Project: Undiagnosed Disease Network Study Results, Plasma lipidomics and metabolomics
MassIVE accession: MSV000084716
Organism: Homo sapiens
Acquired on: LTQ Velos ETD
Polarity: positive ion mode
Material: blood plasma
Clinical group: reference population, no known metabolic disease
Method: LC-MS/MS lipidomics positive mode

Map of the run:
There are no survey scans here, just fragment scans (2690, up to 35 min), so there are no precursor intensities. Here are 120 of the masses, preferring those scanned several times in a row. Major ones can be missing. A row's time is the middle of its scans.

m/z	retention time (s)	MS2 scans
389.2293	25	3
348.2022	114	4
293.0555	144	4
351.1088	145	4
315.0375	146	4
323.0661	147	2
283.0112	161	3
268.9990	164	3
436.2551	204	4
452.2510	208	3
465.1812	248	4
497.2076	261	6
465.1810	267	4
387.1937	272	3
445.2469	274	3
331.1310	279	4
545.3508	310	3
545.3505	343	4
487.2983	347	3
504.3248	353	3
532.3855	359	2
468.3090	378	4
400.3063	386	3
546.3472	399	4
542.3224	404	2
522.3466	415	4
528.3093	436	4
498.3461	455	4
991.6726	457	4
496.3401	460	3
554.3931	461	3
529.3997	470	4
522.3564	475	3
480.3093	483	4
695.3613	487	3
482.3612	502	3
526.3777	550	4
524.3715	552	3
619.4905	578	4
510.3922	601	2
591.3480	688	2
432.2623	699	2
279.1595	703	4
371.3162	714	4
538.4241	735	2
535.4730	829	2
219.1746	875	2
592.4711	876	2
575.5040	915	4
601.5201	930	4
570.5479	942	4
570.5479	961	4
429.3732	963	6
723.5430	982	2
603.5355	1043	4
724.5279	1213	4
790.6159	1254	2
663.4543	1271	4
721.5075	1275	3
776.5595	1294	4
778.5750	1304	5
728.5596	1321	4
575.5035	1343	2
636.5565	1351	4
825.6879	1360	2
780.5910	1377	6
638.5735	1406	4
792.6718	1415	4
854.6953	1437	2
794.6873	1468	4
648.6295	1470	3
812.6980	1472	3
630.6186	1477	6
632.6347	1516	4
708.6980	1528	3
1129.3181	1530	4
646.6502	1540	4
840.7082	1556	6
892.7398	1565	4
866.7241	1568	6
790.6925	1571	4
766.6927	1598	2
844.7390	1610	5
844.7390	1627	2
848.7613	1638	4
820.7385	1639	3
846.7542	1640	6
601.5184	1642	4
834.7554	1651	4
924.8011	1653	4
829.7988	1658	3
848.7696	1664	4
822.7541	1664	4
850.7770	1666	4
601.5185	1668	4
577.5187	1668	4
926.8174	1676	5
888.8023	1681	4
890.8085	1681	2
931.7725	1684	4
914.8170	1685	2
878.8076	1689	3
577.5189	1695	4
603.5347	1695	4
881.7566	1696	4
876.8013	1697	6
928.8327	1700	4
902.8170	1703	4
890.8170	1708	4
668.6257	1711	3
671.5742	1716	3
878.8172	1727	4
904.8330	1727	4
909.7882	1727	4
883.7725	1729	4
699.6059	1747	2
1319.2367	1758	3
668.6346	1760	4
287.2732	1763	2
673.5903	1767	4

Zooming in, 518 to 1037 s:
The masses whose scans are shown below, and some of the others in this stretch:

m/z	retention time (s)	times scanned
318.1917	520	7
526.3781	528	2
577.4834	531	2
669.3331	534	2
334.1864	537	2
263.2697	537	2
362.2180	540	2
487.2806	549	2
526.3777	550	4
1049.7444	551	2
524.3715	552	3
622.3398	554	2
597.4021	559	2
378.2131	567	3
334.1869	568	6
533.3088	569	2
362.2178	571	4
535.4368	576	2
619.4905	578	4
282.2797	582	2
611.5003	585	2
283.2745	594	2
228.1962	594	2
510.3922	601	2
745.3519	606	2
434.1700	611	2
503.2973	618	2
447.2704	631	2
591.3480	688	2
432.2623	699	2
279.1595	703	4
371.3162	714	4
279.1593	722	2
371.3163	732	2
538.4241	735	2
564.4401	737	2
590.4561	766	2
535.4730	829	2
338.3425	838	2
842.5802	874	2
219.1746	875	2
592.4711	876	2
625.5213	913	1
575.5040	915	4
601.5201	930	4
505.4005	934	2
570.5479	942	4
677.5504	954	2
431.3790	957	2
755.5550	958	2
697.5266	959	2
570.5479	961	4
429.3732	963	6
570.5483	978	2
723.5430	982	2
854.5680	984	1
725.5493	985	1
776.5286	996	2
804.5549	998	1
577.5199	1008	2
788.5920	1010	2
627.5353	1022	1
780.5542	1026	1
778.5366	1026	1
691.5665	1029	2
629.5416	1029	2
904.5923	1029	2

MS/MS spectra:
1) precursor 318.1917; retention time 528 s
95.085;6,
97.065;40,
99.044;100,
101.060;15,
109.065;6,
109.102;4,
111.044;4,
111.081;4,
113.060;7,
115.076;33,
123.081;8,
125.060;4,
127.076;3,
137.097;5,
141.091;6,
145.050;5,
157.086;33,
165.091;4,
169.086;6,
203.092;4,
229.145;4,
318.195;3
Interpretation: Likely formula C15H24O6 ([M+NH4]+, ion C15H28NO6+).
Assigned peaks: 95.085 C7H11+; 97.065 C6H9O+; 99.044 C5H7O2+; 101.060 C5H9O2+; 109.065 C7H9O+; 111.044 C6H7O2+; 113.060 C6H9O2+; 115.076 C6H11O2+; 123.081 C8H11O+; 125.060 C7H9O2+; 137.097 C9H13O+; 141.091 C8H13O2+; 145.050 C6H9O4+; 157.086 C8H13O3+; 165.091 C10H13O2+; 169.086 C9H13O3+; 203.092 C9H15O5+; 229.145 C12H21O4+; 318.195 C15H28NO6+ (precursor)
Possible structures for C15H24O6 [M+NH4]+ (probability): CC=COC1C(C2COC(C)(C)O2)OC2OC(C)(C)OC21 (11%); something else (89%)

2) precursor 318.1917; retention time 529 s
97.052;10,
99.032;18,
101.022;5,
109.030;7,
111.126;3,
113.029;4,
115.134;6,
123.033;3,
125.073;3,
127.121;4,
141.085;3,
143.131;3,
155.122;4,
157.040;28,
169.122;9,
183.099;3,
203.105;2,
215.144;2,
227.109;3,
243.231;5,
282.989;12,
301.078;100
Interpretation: The ion is C15H28NO6+. A better scan would help confirm this. Much of the strong signal is not assigned to this ion.

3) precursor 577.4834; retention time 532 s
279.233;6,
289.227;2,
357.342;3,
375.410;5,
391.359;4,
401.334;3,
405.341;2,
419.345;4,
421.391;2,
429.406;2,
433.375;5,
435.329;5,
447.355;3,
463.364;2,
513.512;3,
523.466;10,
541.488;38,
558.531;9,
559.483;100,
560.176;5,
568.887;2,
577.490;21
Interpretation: The ion is C36H65O5+. A better scan would help confirm this. Much of the strong signal is not assigned to this ion.

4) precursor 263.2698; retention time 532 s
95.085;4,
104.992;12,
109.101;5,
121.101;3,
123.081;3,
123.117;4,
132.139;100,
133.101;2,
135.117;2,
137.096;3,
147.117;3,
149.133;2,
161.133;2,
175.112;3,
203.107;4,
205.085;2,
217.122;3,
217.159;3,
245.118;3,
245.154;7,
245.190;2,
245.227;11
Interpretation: Best ion formula, uncertain: C14H35N2O2+.
Assigned peaks: 95.085 C7H11+; 109.101 C8H13+; 132.139 C7H18NO+

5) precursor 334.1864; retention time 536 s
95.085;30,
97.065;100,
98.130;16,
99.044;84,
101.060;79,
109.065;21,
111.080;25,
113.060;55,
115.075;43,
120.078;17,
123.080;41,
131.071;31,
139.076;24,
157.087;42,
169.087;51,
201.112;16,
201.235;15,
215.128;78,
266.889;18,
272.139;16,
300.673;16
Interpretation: Best ion formula, uncertain: C15H28NO7+. The call may need more than this one scan.
Assigned peaks: 95.085 C7H11+; 97.065 C6H9O+; 99.044 C5H7O2+; 101.060 C5H9O2+; 109.065 C7H9O+; 111.080 C7H11O+; 113.060 C6H9O2+; 115.075 C6H11O2+; 123.080 C8H11O+; 131.071 C6H11O3+; 139.076 C8H11O2+; 169.087 C9H13O3+; 201.112 C10H17O4+; 215.128 C11H19O4+

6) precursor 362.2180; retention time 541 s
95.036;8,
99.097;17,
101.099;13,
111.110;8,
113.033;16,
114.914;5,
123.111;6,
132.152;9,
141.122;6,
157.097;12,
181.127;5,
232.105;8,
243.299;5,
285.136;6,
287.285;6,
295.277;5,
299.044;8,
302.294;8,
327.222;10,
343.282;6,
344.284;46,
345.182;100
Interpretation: The ion is C17H32NO7+. A better scan would help confirm this. Much of the strong signal is not assigned to this ion.

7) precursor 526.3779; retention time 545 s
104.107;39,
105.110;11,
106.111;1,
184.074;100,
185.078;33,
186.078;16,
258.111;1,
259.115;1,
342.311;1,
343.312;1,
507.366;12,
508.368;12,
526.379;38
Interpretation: Best ion formula, uncertain: C26H55NO7P+. Class: Glycerophospholipids. What was isolated is the M+2 isotope of that ion.

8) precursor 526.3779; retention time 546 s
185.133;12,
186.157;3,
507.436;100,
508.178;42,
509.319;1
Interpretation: The ion is C26H55NO7P+. What was isolated is the M+2 isotope of that ion.

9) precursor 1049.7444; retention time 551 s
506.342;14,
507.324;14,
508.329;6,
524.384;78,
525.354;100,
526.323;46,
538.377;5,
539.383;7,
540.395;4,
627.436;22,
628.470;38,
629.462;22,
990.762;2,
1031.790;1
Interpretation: Best ion formula, uncertain: C52H109N2O14P2+. What was isolated is the M+2 isotope of that ion.

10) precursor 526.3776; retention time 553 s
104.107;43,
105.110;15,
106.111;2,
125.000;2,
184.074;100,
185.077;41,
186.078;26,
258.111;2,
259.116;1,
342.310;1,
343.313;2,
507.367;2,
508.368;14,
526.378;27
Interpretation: The ion is C26H55NO7P+. Class: Glycerophospholipids. What was isolated is the M+2 isotope of that ion.

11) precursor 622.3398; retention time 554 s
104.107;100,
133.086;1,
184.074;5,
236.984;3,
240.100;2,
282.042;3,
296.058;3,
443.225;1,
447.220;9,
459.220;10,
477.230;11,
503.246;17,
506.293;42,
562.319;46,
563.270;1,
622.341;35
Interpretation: Precursor loses C2H4O2 to 562.319. Low-mass fragments fit 104.107 C5H14NO+. No confident formula. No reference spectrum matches.

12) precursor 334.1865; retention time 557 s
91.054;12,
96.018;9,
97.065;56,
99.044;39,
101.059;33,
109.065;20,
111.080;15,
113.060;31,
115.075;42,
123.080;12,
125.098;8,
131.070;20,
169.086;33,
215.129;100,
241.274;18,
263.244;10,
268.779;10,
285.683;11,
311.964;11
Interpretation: Best ion formula, uncertain: C15H28NO7+. The call may need more than this one scan.
Assigned peaks: 91.054 C7H7+; 97.065 C6H9O+; 99.044 C5H7O2+; 101.059 C5H9O2+; 109.065 C7H9O+; 111.080 C7H11O+; 113.060 C6H9O2+; 115.075 C6H11O2+; 123.080 C8H11O+; 131.070 C6H11O3+; 169.086 C9H13O3+; 215.129 C11H19O4+

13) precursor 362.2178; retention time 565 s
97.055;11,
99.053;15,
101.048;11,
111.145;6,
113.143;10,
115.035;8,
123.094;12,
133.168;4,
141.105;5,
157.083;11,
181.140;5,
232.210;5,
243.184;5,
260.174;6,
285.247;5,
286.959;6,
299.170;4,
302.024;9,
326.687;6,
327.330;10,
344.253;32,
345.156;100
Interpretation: The ion is C17H32NO7+. A better scan would help confirm this. Much of the strong signal is not assigned to this ion.

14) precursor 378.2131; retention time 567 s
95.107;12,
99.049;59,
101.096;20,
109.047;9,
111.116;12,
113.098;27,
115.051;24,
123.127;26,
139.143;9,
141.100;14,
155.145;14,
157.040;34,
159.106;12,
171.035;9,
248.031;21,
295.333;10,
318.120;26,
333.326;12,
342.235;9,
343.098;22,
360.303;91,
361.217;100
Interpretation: Low-mass fragments fit 111.116 C8H15+, 101.096 C6H13O+. No confident formula. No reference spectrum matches.

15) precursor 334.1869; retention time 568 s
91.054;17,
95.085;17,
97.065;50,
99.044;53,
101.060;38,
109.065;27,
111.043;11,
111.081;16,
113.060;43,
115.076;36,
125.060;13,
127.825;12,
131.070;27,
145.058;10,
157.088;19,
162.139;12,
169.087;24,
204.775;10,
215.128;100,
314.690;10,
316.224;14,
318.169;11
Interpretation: Best ion formula, uncertain: C15H28NO7+. The call may need more than this one scan.
Assigned peaks: 91.054 C7H7+; 95.085 C7H11+; 97.065 C6H9O+; 99.044 C5H7O2+; 101.060 C5H9O2+; 109.065 C7H9O+; 111.081 C7H11O+; 113.060 C6H9O2+; 115.076 C6H11O2+; 125.060 C7H9O2+; 131.070 C6H11O3+; 169.087 C9H13O3+; 215.128 C11H19O4+

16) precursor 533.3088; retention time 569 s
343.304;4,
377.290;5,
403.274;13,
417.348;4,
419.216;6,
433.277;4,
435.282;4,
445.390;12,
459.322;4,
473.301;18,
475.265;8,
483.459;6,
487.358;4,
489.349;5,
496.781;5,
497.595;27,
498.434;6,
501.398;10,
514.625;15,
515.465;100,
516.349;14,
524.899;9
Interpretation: Best ion formula, uncertain: C28H46NaO8+. A better scan would help confirm this. Much of the strong signal is not assigned to this ion.

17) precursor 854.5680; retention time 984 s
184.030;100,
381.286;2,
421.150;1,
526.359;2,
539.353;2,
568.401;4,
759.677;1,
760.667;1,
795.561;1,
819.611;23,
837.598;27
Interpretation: Best ion formula, uncertain: C50H81NO8P+. A better scan would help confirm this.
Assigned peaks: 184.030 C8H9O3P+•

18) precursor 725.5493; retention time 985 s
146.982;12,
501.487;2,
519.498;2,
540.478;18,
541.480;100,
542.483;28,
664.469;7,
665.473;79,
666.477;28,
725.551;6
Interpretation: Best ion formula, uncertain: C39H77N2NaO6P+. What was isolated is the M+2 isotope of that ion.

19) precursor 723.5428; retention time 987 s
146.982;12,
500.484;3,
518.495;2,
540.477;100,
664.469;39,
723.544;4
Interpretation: Tentatively the lipid SM 34:2;O2 (C39H77N2O6P, [M+Na]+).
Assigned peaks: 146.982 C2H5NaO4P+; 664.469 C36H68NNaO6P+; 723.544 C39H77N2NaO6P+ (precursor)

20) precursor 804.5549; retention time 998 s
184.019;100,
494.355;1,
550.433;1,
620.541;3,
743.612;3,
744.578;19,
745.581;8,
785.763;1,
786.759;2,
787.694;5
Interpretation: Best ion formula, uncertain: C46H79NO8P+. A better scan would help confirm this. Much of the strong signal is not assigned to this ion.

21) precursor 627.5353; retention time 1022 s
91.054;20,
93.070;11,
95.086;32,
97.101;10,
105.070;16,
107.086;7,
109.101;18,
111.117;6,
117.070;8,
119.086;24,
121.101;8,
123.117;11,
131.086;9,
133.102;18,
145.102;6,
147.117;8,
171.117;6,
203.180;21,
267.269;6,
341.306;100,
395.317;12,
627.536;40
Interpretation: Best ion formula, uncertain: C41H71O4+.
Assigned peaks: 91.054 C7H7+; 93.070 C7H9+; 95.086 C7H11+; 97.101 C7H13+; 105.070 C8H9+; 107.086 C8H11+; 109.101 C8H13+; 111.117 C8H15+; 117.070 C9H9+; 119.086 C9H11+; 121.101 C9H13+; 123.117 C9H15+; 131.086 C10H11+; 133.102 C10H13+; 145.102 C11H13+; 147.117 C11H15+; 171.117 C13H15+; 203.180 C15H23+; 267.269 C18H35O+; 341.306 C21H41O3+; 395.317 C24H43O4+; 627.536 C41H71O4+ (precursor)

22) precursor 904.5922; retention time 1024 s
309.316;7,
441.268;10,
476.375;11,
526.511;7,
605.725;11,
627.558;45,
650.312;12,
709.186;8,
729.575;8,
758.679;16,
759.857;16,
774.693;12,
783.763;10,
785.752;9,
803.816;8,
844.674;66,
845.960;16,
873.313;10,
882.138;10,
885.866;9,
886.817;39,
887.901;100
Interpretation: Best ion formula, uncertain: C47H87NO13P+. Much of the strong signal is not assigned to this ion.

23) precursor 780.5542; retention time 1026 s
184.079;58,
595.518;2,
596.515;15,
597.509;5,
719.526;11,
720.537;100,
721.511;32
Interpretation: Best ion formula, uncertain: C44H79NO8P+.

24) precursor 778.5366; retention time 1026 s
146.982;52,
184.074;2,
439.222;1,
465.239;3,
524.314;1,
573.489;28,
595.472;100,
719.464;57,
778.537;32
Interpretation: Best ion formula, uncertain: C42H78NNaO8P+. Class: Glycerophospholipids.
Assigned peaks: 146.982 C2H5NaO4P+; 573.489 C37H65O4+; 719.464 C39H69NaO8P+; 778.537 C42H78NNaO8P+ (precursor)

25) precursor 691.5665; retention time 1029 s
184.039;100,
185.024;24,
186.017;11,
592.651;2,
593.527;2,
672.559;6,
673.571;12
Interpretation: Reads as inorganic or metal-containing ion. A better scan would help confirm this.

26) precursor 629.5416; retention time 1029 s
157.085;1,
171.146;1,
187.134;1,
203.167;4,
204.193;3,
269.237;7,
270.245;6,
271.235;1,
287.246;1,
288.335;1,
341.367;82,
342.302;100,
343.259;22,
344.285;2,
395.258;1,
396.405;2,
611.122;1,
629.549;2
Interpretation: Best ion formula, uncertain: C41H71O4+. What was isolated is the M+2 isotope of that ion.

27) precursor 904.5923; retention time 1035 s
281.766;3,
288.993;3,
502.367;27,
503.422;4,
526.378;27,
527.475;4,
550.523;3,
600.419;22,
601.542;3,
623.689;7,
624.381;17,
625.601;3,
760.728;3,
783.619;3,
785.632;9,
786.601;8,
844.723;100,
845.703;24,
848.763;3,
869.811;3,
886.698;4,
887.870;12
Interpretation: Best ion formula, uncertain: C47H87NO13P+.

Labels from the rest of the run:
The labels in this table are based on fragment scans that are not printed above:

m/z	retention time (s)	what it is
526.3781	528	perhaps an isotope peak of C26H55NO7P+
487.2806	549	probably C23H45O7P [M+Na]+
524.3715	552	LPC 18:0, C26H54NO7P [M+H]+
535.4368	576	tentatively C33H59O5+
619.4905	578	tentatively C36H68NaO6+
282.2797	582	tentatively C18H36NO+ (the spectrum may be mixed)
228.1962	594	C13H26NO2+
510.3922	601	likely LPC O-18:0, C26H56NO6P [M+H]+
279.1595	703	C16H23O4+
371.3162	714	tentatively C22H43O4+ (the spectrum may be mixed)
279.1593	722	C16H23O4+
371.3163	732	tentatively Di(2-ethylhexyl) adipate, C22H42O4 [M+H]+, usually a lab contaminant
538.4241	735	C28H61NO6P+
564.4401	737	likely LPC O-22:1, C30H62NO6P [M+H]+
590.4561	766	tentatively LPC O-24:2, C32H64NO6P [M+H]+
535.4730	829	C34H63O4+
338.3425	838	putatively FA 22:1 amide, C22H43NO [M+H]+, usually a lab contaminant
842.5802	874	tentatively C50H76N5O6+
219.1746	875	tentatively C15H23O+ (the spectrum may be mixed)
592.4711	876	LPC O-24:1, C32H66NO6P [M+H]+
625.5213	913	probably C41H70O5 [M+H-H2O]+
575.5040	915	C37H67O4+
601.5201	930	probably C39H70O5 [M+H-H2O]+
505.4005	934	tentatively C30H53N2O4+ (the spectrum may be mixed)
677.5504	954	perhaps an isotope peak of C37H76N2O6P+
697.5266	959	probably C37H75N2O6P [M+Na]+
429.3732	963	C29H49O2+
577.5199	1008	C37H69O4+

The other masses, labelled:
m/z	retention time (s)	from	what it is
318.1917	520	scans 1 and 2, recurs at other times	probably C15H24O6 [M+NH4]+ (perhaps background, or a peak's tail)
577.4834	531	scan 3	probably C36H65O5+ (the spectrum may be mixed)
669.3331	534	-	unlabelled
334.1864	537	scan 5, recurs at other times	tentatively C15H28NO7+ (perhaps background, or a peak's tail)
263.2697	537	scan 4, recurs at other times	tentatively C14H35N2O2+ (perhaps background, or a peak's tail)
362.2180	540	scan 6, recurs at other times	probably C17H32NO7+ (the spectrum may be mixed) (perhaps background, or a peak's tail)
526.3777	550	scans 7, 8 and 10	perhaps an isotope peak of C26H55NO7P+
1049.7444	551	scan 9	perhaps an isotope peak of C52H109N2O14P2+
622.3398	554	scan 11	unlabelled
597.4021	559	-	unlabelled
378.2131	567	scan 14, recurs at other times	unlabelled (perhaps background, or a peak's tail)
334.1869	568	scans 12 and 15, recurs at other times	tentatively C15H28NO7+ (perhaps background, or a peak's tail)
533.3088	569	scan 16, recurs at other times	tentatively C28H46NaO8+ (the spectrum may be mixed) (perhaps background, or a peak's tail)
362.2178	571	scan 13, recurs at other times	probably C17H32NO7+ (the spectrum may be mixed) (perhaps background, or a peak's tail)
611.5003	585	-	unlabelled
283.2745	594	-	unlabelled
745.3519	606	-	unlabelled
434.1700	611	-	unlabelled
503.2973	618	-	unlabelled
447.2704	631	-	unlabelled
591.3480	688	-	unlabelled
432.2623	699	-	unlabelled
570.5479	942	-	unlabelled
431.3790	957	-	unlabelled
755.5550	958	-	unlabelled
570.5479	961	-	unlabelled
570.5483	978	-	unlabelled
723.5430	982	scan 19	tentatively SM 34:2;O2, C39H77N2O6P [M+Na]+
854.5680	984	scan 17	tentatively C50H81NO8P+
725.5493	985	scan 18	perhaps an isotope peak of C39H77N2NaO6P+
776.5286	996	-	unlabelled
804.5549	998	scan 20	tentatively C46H79NO8P+ (the spectrum may be mixed)
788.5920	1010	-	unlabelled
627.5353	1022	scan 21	tentatively C41H71O4+
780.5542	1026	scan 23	tentatively C44H79NO8P+
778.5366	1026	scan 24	tentatively C42H78NNaO8P+
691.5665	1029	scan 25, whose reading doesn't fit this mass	unlabelled
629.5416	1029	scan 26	perhaps an isotope peak of C41H71O4+
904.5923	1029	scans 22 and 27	tentatively C47H87NO13P+ (the spectrum may be mixed)